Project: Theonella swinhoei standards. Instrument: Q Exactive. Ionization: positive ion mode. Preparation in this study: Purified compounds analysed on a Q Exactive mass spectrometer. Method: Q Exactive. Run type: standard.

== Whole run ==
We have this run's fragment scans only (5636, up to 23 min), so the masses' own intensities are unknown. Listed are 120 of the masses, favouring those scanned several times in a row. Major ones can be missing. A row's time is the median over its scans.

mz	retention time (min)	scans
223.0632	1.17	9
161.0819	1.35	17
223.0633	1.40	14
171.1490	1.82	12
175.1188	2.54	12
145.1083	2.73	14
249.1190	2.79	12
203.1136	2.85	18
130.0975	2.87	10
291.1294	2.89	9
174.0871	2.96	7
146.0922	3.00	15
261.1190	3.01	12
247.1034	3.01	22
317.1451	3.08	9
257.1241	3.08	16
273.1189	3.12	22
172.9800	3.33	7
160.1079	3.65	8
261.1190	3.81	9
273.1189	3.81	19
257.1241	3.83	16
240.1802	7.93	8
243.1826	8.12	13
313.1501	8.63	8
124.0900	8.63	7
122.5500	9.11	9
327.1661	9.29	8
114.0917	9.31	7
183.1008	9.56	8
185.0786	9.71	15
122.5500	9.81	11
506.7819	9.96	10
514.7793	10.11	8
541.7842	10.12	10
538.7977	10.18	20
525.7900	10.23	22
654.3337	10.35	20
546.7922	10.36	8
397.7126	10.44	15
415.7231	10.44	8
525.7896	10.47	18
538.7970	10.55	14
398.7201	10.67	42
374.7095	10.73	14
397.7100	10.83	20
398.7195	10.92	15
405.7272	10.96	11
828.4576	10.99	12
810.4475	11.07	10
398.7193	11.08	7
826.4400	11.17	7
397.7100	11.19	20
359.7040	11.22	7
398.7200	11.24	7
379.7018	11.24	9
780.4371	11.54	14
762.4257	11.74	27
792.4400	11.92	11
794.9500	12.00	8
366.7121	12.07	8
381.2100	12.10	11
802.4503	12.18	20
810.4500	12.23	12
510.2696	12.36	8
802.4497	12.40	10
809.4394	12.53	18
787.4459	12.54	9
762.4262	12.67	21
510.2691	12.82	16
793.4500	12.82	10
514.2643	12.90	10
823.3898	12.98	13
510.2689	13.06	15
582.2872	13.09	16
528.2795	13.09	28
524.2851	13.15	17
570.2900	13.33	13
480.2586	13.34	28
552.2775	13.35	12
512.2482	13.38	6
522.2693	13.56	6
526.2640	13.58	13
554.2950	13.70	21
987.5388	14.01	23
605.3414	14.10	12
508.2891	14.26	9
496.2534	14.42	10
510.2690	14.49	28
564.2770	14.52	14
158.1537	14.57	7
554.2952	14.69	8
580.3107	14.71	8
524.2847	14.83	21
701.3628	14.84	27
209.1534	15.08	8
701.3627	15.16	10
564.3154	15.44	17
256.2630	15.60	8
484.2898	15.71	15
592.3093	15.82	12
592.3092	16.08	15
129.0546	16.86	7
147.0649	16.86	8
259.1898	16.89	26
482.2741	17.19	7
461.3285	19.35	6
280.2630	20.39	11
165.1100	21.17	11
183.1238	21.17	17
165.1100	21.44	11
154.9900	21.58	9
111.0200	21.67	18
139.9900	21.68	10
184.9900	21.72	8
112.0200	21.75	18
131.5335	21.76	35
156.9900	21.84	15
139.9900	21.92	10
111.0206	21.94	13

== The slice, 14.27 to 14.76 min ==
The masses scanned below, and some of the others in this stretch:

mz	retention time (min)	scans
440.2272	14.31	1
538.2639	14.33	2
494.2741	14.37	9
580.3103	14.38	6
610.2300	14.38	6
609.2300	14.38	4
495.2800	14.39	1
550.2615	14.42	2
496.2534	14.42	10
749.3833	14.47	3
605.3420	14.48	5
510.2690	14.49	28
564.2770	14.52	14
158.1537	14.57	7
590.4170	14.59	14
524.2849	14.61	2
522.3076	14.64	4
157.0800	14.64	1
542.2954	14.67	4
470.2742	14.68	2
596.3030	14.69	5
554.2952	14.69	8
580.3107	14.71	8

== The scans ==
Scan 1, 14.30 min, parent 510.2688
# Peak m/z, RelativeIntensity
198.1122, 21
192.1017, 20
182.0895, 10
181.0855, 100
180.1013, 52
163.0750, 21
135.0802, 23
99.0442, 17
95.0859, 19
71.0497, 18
Ion formula C26H40NO9+; adduct and structure open. (p = 0.97).
Annotated peaks:
71.0497 C4H7O+
95.0859 C7H11+
99.0442 C5H7O2+
135.0802 C9H11O+
163.0750 C10H11O2+
181.0855 C10H13O3+
192.1017 C11H14NO2+
198.1122 C10H16NO3+

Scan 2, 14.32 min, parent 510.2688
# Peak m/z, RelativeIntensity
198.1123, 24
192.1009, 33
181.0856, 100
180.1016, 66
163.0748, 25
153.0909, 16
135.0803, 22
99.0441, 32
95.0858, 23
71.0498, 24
Ion formula C26H40NO9+; adduct and structure open. (p = 0.97).
Annotated peaks:
71.0498 C4H7O+
95.0858 C7H11+
99.0441 C5H7O2+
135.0803 C9H11O+
153.0909 C9H13O2+
163.0748 C10H11O2+
180.1016 C10H14NO2+
181.0856 C10H13O3+
198.1123 C10H16NO3+

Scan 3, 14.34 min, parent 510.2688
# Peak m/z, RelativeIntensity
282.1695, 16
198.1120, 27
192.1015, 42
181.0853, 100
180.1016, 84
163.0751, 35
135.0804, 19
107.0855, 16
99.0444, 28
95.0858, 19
Ion formula C26H40NO9+; adduct and structure open. (p = 0.97).
Annotated peaks:
95.0858 C7H11+
99.0444 C5H7O2+
107.0855 C8H11+
135.0804 C9H11O+
163.0751 C10H11O2+
180.1016 C10H14NO2+
192.1015 C11H14NO2+
282.1695 C15H24NO4+

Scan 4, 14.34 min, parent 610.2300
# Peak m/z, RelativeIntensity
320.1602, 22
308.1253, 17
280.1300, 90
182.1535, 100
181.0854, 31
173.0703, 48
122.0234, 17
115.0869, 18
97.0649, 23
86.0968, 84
By mass alone: 115.0869 C5H11N2O+, 97.0649 C6H9O+, 86.0968 C5H12N+.

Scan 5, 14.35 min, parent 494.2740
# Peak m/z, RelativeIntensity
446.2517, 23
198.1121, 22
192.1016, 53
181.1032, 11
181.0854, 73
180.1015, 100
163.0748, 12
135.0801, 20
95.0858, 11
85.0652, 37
Best ion formula, uncertain: C26H40NO8+. (p = 0.87).
Annotated peaks:
85.0652 C5H9O+
95.0858 C7H11+
135.0801 C9H11O+
163.0748 C10H11O2+
180.1015 C10H14NO2+
192.1016 C11H14NO2+
198.1121 C10H16NO3+

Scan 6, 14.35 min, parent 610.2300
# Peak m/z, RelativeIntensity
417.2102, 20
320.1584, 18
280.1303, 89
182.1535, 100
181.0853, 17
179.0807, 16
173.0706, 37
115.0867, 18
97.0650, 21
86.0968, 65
By mass alone: 115.0867 C5H11N2O+, 97.0650 C6H9O+, 86.0968 C5H12N+.

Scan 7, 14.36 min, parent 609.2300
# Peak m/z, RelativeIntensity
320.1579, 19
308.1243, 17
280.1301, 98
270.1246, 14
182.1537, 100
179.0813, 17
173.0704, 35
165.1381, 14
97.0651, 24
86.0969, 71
By mass alone: 97.0651 C6H9O+, 86.0969 C5H12N+.

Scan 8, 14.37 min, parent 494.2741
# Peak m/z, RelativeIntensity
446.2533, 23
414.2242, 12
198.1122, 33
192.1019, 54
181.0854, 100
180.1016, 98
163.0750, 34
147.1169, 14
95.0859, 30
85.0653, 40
Best ion formula, uncertain: C26H40NO8+. (p = 0.87).
Annotated peaks:
85.0653 C5H9O+
95.0859 C7H11+
147.1169 C11H15+
163.0750 C10H11O2+
180.1016 C10H14NO2+
181.0854 C10H13O3+
192.1019 C11H14NO2+
198.1122 C10H16NO3+
414.2242 C21H34O8+•
446.2533 C25H36NO6+ loss of CH4O2

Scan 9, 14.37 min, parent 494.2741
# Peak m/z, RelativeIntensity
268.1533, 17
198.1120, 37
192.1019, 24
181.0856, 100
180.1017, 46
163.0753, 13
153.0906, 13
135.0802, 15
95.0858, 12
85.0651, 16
Best ion formula, uncertain: C26H40NO8+. (p = 0.87).
Annotated peaks:
85.0651 C5H9O+
95.0858 C7H11+
135.0802 C9H11O+
153.0906 C9H13O2+
163.0753 C10H11O2+
180.1017 C10H14NO2+
181.0856 C10H13O3+
192.1019 C11H14NO2+

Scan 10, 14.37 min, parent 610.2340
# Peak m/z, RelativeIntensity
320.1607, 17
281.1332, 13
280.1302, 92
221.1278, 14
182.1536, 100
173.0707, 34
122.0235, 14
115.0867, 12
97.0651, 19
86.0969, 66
By mass alone: 115.0867 C5H11N2O+, 97.0651 C6H9O+, 86.0969 C5H12N+.

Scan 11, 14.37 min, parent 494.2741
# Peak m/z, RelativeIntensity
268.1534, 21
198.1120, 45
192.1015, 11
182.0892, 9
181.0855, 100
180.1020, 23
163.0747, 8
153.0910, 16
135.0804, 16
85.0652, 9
Best ion formula, uncertain: C26H40NO8+. (p = 0.87).
Annotated peaks:
85.0652 C5H9O+
135.0804 C9H11O+
153.0910 C9H13O2+
180.1020 C10H14NO2+
181.0855 C10H13O3+
192.1015 C11H14NO2+

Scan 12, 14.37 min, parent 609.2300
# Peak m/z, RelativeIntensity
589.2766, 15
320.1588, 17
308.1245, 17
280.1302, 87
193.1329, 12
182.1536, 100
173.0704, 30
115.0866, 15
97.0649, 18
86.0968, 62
By mass alone: 115.0866 C5H11N2O+, 97.0649 C6H9O+, 86.0968 C5H12N+.

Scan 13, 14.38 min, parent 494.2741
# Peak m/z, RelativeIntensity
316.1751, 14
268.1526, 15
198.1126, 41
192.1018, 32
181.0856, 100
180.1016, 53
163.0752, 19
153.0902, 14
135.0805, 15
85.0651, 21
Best ion formula, uncertain: C26H40NO8+. (p = 0.87).
Annotated peaks:
85.0651 C5H9O+
135.0805 C9H11O+
163.0752 C10H11O2+
180.1016 C10H14NO2+
181.0856 C10H13O3+
192.1018 C11H14NO2+
198.1126 C10H16NO3+
316.1751 C15H26NO6+

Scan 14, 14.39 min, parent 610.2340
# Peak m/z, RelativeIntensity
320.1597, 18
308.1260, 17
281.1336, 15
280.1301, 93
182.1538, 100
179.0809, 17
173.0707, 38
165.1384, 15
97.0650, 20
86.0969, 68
By mass alone: 165.1384 C10H17N2+, 97.0650 C6H9O+, 86.0969 C5H12N+.

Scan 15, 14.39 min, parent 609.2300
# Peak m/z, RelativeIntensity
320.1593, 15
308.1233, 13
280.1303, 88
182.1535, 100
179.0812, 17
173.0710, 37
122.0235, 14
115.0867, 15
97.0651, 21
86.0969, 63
By mass alone: 115.0867 C5H11N2O+, 97.0651 C6H9O+, 86.0969 C5H12N+.

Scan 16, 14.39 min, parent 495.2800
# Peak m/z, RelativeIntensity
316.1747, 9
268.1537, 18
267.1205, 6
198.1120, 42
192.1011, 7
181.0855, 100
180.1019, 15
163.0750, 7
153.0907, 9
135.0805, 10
Tentative formulas, best first: C24H39N4O7+, score 0.09.

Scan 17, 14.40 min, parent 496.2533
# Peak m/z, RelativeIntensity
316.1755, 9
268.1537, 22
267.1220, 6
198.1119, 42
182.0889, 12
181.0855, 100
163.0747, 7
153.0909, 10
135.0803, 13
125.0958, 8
Ion formula C25H38NO9+; adduct and structure open. (p = 0.99).
Annotated peaks:
125.0958 C8H13O+
135.0803 C9H11O+
153.0909 C9H13O2+
181.0855 C10H13O3+
316.1755 C15H26NO6+

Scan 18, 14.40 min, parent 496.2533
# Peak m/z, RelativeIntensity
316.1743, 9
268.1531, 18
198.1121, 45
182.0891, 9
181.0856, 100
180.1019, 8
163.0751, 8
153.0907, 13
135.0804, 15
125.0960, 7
C25H38NO9+; most likely C25H37NO9 as [M+H]+. No structure assigned. (p = 0.85).
Annotated peaks:
125.0960 C8H13O+
135.0804 C9H11O+
153.0907 C9H13O2+
163.0751 C10H11O2+
180.1019 C10H14NO2+
181.0856 C10H13O3+
198.1121 C10H16NO3+

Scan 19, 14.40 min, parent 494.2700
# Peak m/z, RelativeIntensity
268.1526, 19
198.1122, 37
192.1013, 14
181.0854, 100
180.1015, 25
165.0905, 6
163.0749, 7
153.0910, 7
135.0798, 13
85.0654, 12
By mass alone: 85.0654 C5H9O+.

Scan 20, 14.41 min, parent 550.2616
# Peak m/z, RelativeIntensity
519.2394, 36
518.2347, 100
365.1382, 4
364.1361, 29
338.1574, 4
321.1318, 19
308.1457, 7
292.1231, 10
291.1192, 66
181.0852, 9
C26H41NNaO10+; most likely C26H41NO10 as [M+Na]+. No structure assigned.

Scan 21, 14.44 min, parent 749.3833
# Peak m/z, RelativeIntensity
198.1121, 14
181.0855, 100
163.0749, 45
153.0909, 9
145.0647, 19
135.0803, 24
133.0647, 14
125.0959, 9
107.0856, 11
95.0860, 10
By mass alone: 107.0856 C8H11+, 95.0860 C7H11+.

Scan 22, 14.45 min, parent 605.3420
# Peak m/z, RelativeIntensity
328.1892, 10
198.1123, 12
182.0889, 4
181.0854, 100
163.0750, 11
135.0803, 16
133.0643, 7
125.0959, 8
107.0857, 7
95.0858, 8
Best ion formula, uncertain: C32H49N2O9+.

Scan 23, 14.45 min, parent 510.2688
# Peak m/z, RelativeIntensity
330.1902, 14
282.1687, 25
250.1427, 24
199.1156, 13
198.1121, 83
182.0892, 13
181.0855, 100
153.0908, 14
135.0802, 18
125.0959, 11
Ion formula C26H40NO9+; adduct and structure open. (p = 0.96).
Annotated peaks:
125.0959 C8H13O+
135.0802 C9H11O+
153.0908 C9H13O2+
181.0855 C10H13O3+
198.1121 C10H16NO3+

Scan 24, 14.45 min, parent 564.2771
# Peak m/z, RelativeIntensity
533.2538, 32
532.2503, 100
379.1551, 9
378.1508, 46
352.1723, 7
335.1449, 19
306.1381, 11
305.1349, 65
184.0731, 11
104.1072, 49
C27H43NNaO10+; most likely C27H43NO10 as [M+Na]+. No structure assigned.

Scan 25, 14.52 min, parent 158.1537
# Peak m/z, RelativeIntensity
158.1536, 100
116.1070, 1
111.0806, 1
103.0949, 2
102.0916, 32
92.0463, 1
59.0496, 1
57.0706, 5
C9H20NO+; most likely C9H19NO as [M+H]+. No structure assigned. (p = 0.98).
Annotated peaks:
57.0706 C4H9+
102.0916 C5H12NO+ loss of C4H8
116.1070 C6H14NO+ loss of C3H6
158.1536 C9H20NO+ precursor

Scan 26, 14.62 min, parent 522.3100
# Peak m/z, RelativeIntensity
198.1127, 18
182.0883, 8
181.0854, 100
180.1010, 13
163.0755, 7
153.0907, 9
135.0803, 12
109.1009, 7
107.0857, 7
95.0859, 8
By mass alone: 109.1009 C8H13+, 107.0857 C8H11+, 95.0859 C7H11+.

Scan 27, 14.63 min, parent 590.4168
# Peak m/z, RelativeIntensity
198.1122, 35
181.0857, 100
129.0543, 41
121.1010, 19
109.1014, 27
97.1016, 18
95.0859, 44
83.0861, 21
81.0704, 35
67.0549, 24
Tentatively the lipid LPE 26:2 (C31H60NO7P, [M+H]+). (p = 0.80).
Annotated peaks:
67.0549 C5H7+
81.0704 C6H9+
83.0861 C6H11+
95.0859 C7H11+
97.1016 C7H13+
109.1014 C8H13+
121.1010 C9H13+
129.0543 C6H9O3+
181.0857 C10H13O3+
198.1122 C10H16NO3+

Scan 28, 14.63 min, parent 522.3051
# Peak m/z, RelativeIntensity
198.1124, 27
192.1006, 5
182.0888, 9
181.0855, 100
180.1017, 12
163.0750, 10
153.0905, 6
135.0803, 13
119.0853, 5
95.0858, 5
Best ion formula, uncertain: C28H44NO8+. (p = 0.59).
Annotated peaks:
95.0858 C7H11+
119.0853 C9H11+
135.0803 C9H11O+
153.0905 C9H13O2+
163.0750 C10H11O2+
180.1017 C10H14NO2+
181.0855 C10H13O3+
198.1124 C10H16NO3+

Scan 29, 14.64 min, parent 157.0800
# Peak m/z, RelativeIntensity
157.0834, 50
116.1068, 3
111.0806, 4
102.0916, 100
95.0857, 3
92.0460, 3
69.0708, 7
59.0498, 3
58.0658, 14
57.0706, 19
By mass alone: 69.0708 C5H9+, 58.0658 C3H8N+, 57.0706 C4H9+.

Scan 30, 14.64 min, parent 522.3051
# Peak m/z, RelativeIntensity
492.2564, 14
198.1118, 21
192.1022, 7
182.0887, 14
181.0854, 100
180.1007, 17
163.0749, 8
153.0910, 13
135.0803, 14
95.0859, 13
By mass alone: 95.0859 C7H11+.

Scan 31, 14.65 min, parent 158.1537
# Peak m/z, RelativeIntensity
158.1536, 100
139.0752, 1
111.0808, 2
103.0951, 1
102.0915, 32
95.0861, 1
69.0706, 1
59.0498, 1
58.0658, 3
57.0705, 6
C9H20NO+; most likely C9H19NO as [M+H]+. No structure assigned. (p = 0.82).
Annotated peaks:
57.0705 C4H9+
58.0658 C3H8N+
59.0498 C3H7O+ loss of C6H13N
95.0861 C7H11+
102.0915 C5H12NO+ loss of C4H8
158.1536 C9H20NO+ precursor

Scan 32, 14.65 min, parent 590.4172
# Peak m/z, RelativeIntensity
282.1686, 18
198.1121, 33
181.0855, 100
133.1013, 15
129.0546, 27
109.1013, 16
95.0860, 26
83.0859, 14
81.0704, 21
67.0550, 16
Tentatively the lipid LPE 26:2 (C31H60NO7P, [M+H]+). (p = 0.80).
Annotated peaks:
67.0550 C5H7+
81.0704 C6H9+
83.0859 C6H11+
95.0860 C7H11+
109.1013 C8H13+
129.0546 C6H9O3+
133.1013 C10H13+
181.0855 C10H13O3+
198.1121 C10H16NO3+

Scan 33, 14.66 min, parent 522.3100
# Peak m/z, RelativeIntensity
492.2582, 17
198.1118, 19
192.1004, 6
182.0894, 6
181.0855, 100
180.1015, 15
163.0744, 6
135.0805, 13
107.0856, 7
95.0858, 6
By mass alone: 107.0856 C8H11+, 95.0858 C7H11+.

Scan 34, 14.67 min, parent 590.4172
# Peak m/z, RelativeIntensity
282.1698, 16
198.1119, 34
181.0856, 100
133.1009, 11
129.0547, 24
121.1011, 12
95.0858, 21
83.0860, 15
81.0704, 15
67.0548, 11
Tentatively the lipid LPE 26:2 (C31H60NO7P, [M+H]+). (p = 0.79).
Annotated peaks:
67.0548 C5H7+
81.0704 C6H9+
83.0860 C6H11+
95.0858 C7H11+
121.1011 C9H13+
129.0547 C6H9O3+
133.1009 C10H13+
181.0856 C10H13O3+
282.1698 C15H24NO4+

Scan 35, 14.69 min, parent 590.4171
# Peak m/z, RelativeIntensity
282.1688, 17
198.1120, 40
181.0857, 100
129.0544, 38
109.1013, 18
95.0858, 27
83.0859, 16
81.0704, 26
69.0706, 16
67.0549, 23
Best ion formula, uncertain: C31H61NO7P+. (p = 0.80).
Annotated peaks:
67.0549 C5H7+
69.0706 C5H9+
81.0704 C6H9+
83.0859 C6H11+
95.0858 C7H11+
109.1013 C8H13+
129.0544 C6H9O3+
181.0857 C10H13O3+

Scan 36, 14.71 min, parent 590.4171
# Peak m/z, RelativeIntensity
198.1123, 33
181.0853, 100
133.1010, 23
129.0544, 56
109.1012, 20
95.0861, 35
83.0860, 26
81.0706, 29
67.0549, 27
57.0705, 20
Best ion formula, uncertain: C31H61NO7P+. (p = 0.80).
Annotated peaks:
57.0705 C4H9+
67.0549 C5H7+
81.0706 C6H9+
83.0860 C6H11+
95.0861 C7H11+
109.1012 C8H13+
129.0544 C6H9O3+
133.1010 C10H13+
198.1123 C10H16NO3+

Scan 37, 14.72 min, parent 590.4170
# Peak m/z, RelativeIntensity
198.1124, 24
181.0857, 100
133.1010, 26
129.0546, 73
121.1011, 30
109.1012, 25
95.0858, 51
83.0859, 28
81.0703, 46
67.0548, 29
Tentatively the lipid LPE 26:2 (C31H60NO7P, [M+H]+). (p = 0.80).
Annotated peaks:
67.0548 C5H7+
81.0703 C6H9+
83.0859 C6H11+
95.0858 C7H11+
109.1012 C8H13+
121.1011 C9H13+
129.0546 C6H9O3+
133.1010 C10H13+
181.0857 C10H13O3+
198.1124 C10H16NO3+

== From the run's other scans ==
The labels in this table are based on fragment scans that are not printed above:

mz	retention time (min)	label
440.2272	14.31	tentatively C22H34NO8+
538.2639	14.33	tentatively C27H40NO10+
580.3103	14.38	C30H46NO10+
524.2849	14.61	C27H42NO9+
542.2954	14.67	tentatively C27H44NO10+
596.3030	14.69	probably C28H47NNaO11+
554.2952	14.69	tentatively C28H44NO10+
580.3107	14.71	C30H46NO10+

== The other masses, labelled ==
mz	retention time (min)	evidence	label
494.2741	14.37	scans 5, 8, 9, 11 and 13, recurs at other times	tentatively C26H40NO8+ (perhaps background, or a peak's tail)
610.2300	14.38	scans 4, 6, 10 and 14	unknown
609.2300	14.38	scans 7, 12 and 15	unknown
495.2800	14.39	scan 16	unknown
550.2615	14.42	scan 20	probably C26H41NO10 [M+Na]+
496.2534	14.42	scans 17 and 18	probably C25H37NO9 [M+H]+
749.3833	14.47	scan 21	unknown
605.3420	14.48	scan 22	tentatively C32H49N2O9+
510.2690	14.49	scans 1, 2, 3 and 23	C26H40NO9+
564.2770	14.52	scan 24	probably C27H43NO10 [M+Na]+
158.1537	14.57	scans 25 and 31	probably C9H19NO [M+H]+
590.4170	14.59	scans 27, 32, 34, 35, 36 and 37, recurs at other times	tentatively LPE 26:2, C31H60NO7P [M+H]+ (perhaps background, or a peak's tail)
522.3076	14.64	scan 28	tentatively C28H44NO8+
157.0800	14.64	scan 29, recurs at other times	unknown (perhaps background, or a peak's tail)
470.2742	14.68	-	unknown